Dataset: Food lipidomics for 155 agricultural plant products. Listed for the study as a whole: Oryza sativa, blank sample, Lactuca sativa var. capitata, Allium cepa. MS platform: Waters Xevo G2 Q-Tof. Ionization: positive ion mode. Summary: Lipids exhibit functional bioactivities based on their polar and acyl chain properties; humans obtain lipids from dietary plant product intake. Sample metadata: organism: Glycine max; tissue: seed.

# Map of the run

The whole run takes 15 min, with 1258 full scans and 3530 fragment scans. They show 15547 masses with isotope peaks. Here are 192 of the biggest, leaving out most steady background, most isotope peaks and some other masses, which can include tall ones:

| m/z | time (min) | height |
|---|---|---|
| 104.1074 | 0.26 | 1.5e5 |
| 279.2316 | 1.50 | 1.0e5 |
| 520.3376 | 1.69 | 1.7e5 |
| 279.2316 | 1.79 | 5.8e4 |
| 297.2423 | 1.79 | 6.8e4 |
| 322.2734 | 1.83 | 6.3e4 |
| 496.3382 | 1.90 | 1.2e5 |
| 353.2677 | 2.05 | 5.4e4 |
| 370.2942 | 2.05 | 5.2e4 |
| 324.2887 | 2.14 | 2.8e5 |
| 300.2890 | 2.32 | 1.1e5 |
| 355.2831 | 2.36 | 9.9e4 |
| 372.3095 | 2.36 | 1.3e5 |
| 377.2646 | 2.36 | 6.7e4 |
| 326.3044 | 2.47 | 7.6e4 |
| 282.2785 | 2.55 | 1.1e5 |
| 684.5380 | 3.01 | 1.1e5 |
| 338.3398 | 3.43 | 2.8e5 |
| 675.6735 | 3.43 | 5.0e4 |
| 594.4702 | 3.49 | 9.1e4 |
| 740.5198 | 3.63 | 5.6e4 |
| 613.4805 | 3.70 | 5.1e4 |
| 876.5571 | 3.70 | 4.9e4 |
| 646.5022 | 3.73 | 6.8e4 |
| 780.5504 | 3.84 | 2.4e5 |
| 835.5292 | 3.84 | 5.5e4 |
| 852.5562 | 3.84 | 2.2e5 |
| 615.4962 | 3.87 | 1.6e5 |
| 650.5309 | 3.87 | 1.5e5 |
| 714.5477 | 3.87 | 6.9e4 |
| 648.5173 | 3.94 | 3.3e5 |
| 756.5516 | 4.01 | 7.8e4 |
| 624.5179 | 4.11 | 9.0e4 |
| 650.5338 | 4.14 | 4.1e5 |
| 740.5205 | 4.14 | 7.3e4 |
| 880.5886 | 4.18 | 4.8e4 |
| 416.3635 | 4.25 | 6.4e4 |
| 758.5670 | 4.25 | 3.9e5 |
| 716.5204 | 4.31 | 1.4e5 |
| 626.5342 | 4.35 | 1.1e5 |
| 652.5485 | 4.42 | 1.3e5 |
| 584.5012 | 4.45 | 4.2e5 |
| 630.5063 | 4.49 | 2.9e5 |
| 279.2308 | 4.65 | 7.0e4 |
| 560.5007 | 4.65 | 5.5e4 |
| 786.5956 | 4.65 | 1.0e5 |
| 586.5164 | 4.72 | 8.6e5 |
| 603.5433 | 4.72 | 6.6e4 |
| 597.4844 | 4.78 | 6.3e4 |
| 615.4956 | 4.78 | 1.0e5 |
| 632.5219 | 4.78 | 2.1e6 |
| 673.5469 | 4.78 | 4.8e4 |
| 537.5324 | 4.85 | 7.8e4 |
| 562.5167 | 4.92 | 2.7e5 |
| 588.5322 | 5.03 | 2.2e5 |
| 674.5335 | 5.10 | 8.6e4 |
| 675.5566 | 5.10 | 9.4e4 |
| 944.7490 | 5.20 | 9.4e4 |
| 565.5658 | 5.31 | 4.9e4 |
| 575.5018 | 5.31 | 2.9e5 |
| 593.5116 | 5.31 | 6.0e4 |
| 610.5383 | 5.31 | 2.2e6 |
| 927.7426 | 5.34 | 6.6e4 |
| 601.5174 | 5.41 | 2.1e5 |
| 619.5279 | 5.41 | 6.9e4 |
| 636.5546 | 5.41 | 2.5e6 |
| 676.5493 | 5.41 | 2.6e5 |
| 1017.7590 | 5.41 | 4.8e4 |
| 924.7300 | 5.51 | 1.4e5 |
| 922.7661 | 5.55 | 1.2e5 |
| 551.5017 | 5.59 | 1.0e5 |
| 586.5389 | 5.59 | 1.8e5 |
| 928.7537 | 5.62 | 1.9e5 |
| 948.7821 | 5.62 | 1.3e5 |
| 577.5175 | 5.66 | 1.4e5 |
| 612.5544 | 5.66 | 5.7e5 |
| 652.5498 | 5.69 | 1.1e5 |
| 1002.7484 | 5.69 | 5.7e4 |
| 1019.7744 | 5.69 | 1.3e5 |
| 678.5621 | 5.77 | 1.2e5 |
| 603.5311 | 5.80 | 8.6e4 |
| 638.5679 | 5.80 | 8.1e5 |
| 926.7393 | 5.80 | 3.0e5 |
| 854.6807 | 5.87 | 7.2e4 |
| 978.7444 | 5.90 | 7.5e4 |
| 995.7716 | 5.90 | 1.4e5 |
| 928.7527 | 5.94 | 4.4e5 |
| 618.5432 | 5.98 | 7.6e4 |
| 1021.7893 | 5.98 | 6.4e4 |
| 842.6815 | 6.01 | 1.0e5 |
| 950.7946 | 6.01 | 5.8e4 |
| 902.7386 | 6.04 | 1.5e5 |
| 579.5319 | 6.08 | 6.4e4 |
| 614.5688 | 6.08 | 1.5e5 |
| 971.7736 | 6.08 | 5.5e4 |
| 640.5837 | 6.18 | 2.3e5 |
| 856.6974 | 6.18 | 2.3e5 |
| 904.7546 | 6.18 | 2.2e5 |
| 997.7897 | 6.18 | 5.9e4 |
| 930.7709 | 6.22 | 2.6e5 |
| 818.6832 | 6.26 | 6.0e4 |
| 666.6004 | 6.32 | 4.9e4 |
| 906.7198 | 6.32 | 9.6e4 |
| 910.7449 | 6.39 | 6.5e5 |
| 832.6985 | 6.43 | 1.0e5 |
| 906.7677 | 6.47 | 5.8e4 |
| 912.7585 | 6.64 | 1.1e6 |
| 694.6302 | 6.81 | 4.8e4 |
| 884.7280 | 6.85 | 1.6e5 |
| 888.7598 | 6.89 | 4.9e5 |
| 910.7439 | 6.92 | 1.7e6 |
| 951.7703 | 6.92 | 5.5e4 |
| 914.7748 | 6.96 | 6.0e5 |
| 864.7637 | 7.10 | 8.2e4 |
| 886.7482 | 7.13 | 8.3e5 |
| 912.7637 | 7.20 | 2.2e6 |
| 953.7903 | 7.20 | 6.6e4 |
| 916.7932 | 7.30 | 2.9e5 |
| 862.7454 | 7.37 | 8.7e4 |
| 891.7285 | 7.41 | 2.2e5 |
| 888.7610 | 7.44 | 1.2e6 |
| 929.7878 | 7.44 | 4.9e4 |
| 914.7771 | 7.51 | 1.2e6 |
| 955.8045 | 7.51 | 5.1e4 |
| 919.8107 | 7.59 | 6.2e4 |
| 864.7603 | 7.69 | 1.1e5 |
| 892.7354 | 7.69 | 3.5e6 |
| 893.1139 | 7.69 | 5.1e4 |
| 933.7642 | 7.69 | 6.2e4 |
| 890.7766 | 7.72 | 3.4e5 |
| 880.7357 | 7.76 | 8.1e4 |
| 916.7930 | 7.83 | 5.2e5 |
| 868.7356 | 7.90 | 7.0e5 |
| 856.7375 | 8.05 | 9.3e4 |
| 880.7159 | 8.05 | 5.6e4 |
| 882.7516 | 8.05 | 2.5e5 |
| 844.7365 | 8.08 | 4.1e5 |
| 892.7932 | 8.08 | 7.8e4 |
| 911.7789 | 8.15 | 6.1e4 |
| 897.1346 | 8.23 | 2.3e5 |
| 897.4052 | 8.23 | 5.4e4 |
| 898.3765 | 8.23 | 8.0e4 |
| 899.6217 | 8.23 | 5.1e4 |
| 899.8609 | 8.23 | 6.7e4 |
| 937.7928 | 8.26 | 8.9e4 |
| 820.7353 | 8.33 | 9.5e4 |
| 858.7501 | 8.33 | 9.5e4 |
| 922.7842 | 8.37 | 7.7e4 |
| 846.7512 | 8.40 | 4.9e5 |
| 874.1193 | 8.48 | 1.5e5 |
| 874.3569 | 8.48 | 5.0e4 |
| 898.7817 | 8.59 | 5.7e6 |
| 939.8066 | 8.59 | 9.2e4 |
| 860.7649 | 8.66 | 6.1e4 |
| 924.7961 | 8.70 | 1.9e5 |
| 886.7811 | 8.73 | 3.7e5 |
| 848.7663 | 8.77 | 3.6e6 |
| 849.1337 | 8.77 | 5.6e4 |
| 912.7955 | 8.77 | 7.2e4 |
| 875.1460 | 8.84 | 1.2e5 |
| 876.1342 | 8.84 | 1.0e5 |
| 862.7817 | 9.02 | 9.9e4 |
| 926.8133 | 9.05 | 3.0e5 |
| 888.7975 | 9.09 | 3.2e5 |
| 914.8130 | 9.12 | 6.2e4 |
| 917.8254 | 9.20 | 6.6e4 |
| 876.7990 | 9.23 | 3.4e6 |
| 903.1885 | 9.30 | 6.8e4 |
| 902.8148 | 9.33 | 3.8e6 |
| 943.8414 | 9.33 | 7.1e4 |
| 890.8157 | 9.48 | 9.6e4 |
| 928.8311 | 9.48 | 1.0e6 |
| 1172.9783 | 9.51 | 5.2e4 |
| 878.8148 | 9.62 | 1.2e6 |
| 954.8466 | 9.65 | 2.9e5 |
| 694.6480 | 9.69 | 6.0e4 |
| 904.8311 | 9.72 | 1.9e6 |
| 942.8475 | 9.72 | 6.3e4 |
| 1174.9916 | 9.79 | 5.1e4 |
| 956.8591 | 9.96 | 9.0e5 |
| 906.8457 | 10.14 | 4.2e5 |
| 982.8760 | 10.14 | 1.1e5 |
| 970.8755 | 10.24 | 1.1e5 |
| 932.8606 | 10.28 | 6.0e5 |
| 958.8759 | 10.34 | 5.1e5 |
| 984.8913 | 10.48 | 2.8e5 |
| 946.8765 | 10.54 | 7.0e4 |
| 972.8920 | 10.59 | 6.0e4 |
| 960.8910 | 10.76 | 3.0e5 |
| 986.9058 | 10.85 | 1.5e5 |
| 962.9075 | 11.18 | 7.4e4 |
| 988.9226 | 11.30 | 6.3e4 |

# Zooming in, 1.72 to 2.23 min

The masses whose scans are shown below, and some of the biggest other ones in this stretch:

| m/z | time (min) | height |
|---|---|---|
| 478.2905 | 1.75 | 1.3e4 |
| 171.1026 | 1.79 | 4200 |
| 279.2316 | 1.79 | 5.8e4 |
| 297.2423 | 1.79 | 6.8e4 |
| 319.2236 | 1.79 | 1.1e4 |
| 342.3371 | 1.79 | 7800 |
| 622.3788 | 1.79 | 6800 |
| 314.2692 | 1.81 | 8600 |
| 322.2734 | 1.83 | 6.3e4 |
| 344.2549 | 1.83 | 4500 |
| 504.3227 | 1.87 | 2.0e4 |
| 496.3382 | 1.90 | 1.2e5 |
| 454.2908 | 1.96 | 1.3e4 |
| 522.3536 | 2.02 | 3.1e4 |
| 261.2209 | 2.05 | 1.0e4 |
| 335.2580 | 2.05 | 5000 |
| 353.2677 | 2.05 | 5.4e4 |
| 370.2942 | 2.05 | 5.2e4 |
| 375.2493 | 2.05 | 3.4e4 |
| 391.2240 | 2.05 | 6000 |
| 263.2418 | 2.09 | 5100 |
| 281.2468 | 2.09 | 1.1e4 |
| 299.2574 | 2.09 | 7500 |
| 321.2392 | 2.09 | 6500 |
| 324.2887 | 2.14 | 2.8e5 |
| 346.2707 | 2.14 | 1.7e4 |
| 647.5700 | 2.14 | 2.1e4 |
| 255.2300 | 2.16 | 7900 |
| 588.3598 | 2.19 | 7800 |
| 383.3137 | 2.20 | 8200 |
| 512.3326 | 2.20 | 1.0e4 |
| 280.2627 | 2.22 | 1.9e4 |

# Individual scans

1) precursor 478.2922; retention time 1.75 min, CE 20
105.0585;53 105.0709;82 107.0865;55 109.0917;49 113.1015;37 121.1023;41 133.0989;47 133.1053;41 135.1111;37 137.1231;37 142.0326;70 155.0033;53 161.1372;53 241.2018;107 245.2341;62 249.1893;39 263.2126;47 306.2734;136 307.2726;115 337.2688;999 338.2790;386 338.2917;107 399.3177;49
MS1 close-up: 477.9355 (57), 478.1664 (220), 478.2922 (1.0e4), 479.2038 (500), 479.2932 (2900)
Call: Composition C23H45NO7P+; not identified further. This scan alone may not settle the call.

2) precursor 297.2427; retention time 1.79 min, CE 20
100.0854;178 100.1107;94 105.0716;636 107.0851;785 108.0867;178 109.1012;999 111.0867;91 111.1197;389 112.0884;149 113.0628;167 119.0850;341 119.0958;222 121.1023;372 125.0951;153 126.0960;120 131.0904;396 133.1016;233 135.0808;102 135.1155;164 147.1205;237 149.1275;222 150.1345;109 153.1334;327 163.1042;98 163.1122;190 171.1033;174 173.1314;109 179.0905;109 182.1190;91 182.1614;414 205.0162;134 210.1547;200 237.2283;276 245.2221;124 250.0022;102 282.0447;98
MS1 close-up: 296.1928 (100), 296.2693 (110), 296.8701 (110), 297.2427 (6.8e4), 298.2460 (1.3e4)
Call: Low-mass fragments fit 109.1012 C8H13+, 107.0851 C8H11+.

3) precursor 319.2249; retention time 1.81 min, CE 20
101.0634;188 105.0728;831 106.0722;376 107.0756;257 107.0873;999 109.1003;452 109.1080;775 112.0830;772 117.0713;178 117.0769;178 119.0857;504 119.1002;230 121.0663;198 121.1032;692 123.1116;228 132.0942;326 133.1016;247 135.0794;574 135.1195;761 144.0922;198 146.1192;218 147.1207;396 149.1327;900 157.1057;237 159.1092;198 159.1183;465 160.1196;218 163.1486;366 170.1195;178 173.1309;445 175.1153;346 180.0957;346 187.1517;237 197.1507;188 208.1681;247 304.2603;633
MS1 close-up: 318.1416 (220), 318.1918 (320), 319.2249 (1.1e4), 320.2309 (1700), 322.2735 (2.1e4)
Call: Composition C20H31O3+; not identified further. Much of the strong signal is not assigned to this ion.

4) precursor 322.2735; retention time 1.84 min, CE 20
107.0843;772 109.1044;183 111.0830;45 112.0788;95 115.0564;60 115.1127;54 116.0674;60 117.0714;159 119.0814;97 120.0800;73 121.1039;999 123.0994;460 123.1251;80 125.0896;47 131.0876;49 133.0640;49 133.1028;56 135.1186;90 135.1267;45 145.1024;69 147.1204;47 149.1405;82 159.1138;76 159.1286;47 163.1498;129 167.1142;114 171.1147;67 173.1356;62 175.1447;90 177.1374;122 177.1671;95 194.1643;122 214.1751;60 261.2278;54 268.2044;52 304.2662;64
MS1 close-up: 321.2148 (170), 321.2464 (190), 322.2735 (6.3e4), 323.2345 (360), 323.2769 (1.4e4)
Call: Composition C20H36NO2+; not identified further. Much of the strong signal is not assigned to this ion.

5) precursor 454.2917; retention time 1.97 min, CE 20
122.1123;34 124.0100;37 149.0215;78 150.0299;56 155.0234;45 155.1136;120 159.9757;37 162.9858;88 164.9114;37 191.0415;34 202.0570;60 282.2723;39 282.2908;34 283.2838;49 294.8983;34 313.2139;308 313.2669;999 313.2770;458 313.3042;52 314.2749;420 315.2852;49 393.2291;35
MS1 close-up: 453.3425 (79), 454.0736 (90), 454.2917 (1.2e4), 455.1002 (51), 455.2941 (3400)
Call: Composition C21H45NO7P+; not identified further. Confidence 0.94. Class: Glycerophospholipids. This scan alone may not settle the call.
Peak assignments: 313.2139: C14H34O5P+ (C7H11NO2 lost)

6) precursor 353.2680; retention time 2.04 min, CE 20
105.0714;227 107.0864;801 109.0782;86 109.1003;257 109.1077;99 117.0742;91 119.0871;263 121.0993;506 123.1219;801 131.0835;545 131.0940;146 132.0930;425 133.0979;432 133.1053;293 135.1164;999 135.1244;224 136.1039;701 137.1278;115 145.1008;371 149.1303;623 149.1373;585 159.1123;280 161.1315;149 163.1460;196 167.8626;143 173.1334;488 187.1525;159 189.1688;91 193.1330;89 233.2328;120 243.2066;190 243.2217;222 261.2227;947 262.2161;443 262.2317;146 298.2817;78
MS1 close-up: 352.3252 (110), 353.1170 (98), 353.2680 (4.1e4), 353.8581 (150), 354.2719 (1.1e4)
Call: Tentative composition C21H37O4+. Another ion of the same compound would help confirm this. Much of the strong signal is not assigned to this ion.

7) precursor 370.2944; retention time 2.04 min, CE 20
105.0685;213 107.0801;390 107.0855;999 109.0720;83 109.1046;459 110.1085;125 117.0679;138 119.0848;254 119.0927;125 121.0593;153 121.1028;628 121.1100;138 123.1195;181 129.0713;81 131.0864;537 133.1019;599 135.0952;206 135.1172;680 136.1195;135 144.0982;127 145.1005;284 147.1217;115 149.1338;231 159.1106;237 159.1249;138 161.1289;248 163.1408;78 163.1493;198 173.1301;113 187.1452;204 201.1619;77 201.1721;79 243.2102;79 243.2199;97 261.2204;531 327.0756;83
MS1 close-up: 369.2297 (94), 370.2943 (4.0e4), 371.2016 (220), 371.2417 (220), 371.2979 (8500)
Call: Comes out with scan 6, and the two masses fit one molecule, C21H36O4, as [M+H]+ there and [M+NH4]+ here. That would make the ion C21H40NO4+.

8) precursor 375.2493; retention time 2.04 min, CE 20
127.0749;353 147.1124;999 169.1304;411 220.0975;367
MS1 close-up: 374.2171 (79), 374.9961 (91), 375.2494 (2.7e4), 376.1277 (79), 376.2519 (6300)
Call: Comes out with scan 6, and together they fit one molecule, C21H36O4, as [M+H]+ there and [M+Na]+ here. That would make the ion C21H36NaO4+.

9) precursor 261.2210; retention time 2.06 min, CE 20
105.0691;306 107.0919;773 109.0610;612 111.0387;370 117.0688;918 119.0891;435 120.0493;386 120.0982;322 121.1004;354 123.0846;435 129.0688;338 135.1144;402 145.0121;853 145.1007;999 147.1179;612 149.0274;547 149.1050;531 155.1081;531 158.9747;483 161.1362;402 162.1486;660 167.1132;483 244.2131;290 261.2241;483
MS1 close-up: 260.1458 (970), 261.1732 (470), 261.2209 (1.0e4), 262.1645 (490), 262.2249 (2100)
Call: Comes out with scan 6, which has this ion among its fragments, so it may be a piece formed before the scan. From this scan alone: Tentative composition C18H29O+. Much of the strong signal is not assigned to this ion.

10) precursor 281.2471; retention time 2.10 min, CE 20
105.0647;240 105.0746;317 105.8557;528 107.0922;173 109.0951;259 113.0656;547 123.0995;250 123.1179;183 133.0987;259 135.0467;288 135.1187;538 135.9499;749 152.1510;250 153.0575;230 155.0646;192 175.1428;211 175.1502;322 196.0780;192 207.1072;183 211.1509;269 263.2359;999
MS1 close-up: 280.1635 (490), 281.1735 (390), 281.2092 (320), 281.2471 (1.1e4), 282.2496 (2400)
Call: Tentative composition C18H33O2+. Much of the strong signal is not assigned to this ion.

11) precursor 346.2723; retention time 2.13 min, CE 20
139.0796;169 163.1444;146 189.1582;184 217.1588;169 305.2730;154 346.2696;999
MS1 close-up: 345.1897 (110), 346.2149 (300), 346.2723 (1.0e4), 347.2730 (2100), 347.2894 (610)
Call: Tentative composition C20H37NNaO2+. Another ion of the same compound would help confirm this.

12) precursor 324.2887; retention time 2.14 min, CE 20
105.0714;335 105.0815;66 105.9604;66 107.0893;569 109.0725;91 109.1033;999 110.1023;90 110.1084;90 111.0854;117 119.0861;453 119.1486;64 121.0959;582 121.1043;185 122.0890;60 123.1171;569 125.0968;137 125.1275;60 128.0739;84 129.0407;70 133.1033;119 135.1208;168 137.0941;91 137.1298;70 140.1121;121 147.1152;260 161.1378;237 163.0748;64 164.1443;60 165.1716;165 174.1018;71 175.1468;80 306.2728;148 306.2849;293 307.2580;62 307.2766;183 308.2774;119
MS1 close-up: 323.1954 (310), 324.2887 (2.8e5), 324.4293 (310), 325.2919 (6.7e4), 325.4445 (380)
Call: Comes out with scan 11, and the two masses fit one molecule, C20H37NO2, as [M+Na]+ there and [M+H]+ here. So this ion is probably C20H38NO2+.

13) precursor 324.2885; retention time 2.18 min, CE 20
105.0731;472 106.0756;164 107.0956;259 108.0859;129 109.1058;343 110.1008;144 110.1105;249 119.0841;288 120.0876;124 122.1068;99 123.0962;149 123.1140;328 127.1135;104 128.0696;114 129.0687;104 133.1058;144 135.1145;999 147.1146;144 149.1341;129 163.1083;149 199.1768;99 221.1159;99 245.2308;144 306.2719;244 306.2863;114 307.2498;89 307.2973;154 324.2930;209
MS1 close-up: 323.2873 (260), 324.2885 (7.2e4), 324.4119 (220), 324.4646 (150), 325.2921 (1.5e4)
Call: Appears at about the same time as scan 11, and together they fit one molecule, C20H37NO2, as [M+Na]+ there and [M+H]+ here. The ion is then C20H38NO2+.

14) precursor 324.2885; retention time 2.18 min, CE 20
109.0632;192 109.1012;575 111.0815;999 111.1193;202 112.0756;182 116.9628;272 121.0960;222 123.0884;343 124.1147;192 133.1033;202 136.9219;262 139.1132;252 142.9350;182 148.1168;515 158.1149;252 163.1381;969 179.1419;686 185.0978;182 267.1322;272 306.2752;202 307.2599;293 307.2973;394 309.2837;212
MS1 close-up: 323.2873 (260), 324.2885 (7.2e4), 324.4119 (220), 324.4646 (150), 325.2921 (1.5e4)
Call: Comes out with scan 11, and the two masses fit one molecule, C20H37NO2, as [M+Na]+ there and [M+H]+ here. The ion is then C20H38NO2+.

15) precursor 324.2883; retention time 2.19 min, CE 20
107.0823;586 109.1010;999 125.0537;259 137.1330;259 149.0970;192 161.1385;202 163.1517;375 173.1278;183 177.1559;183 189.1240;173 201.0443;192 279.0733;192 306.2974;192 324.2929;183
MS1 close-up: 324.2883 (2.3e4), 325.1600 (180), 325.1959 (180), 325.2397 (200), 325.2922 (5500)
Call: Appears at about the same time as scan 11, and the two masses fit one molecule, C20H37NO2, as [M+Na]+ there and [M+H]+ here. That would make the ion C20H38NO2+.

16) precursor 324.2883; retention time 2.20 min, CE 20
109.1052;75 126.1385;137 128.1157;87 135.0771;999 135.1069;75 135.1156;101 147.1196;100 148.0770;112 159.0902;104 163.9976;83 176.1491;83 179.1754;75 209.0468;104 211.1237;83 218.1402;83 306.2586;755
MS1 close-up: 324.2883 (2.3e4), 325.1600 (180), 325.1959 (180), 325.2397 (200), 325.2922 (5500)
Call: Appears at about the same time as scan 11, and together they fit one molecule, C20H37NO2, as [M+Na]+ there and [M+H]+ here. The ion is then C20H38NO2+.

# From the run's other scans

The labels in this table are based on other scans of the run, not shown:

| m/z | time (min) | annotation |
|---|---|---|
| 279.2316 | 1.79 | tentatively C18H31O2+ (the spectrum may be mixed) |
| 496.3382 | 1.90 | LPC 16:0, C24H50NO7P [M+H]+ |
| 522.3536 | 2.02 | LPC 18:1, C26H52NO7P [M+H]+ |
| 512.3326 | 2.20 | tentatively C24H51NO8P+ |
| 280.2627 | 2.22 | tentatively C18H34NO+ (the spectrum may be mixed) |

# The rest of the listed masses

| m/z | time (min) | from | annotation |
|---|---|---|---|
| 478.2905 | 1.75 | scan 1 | probably C23H45NO7P+ |
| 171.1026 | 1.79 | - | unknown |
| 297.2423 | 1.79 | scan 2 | unknown |
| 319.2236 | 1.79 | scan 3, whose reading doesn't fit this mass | unknown |
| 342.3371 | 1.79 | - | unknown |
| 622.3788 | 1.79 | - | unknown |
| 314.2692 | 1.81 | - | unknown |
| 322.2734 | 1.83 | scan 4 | probably C20H36NO2+ (the spectrum may be mixed) |
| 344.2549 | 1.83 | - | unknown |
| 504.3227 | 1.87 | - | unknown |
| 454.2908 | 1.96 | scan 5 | probably C21H45NO7P+ |
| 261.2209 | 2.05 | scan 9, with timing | C18H29O+, probably an in-source fragment of the molecule that gives 353.2677 (tentatively C21H36O4) |
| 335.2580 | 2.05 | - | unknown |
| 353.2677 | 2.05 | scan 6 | tentatively C21H37O4+ (the spectrum may be mixed), which with 375.2493, 370.2942, 391.2240 and 261.2209 fits [M+H]+ of C21H36O4 |
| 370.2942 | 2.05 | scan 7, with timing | probably [M+NH4]+ of the molecule that gives 353.2677 (tentatively C21H36O4) |
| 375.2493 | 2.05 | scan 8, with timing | probably [M+Na]+ of the molecule that gives 353.2677 (tentatively C21H36O4) |
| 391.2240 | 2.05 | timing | probably [M+K]+ of the molecule that gives 353.2677 (tentatively C21H36O4) |
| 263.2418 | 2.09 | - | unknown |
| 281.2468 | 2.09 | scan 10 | tentatively C18H33O2+ (the spectrum may be mixed) |
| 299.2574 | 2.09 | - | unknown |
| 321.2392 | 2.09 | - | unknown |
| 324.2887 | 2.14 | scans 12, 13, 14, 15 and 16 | probably C20H38NO2+ (the spectrum may be mixed), which with 346.2707 and 647.5700 fits [M+H]+ of C20H37NO2 |
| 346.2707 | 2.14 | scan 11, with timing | probably [M+Na]+ of the molecule that gives 324.2887 (C20H37NO2) |
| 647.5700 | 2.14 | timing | probably [2M+H]+ of the molecule that gives 324.2887 (C20H37NO2) |
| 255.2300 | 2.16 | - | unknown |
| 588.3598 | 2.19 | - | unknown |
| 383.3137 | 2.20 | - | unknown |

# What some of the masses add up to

- At 2.05 min, 5 masses probably come from one molecule, C21H36O4: 353.2677 [M+H]+, 375.2493 [M+Na]+, 370.2942 [M+NH4]+, 391.2240 [M+K]+ and 261.2209 fragment.
- At 2.14 min, 3 masses probably come from one molecule, C20H37NO2: 324.2887 [M+H]+, 346.2707 [M+Na]+ and 647.5700 [2M+H]+.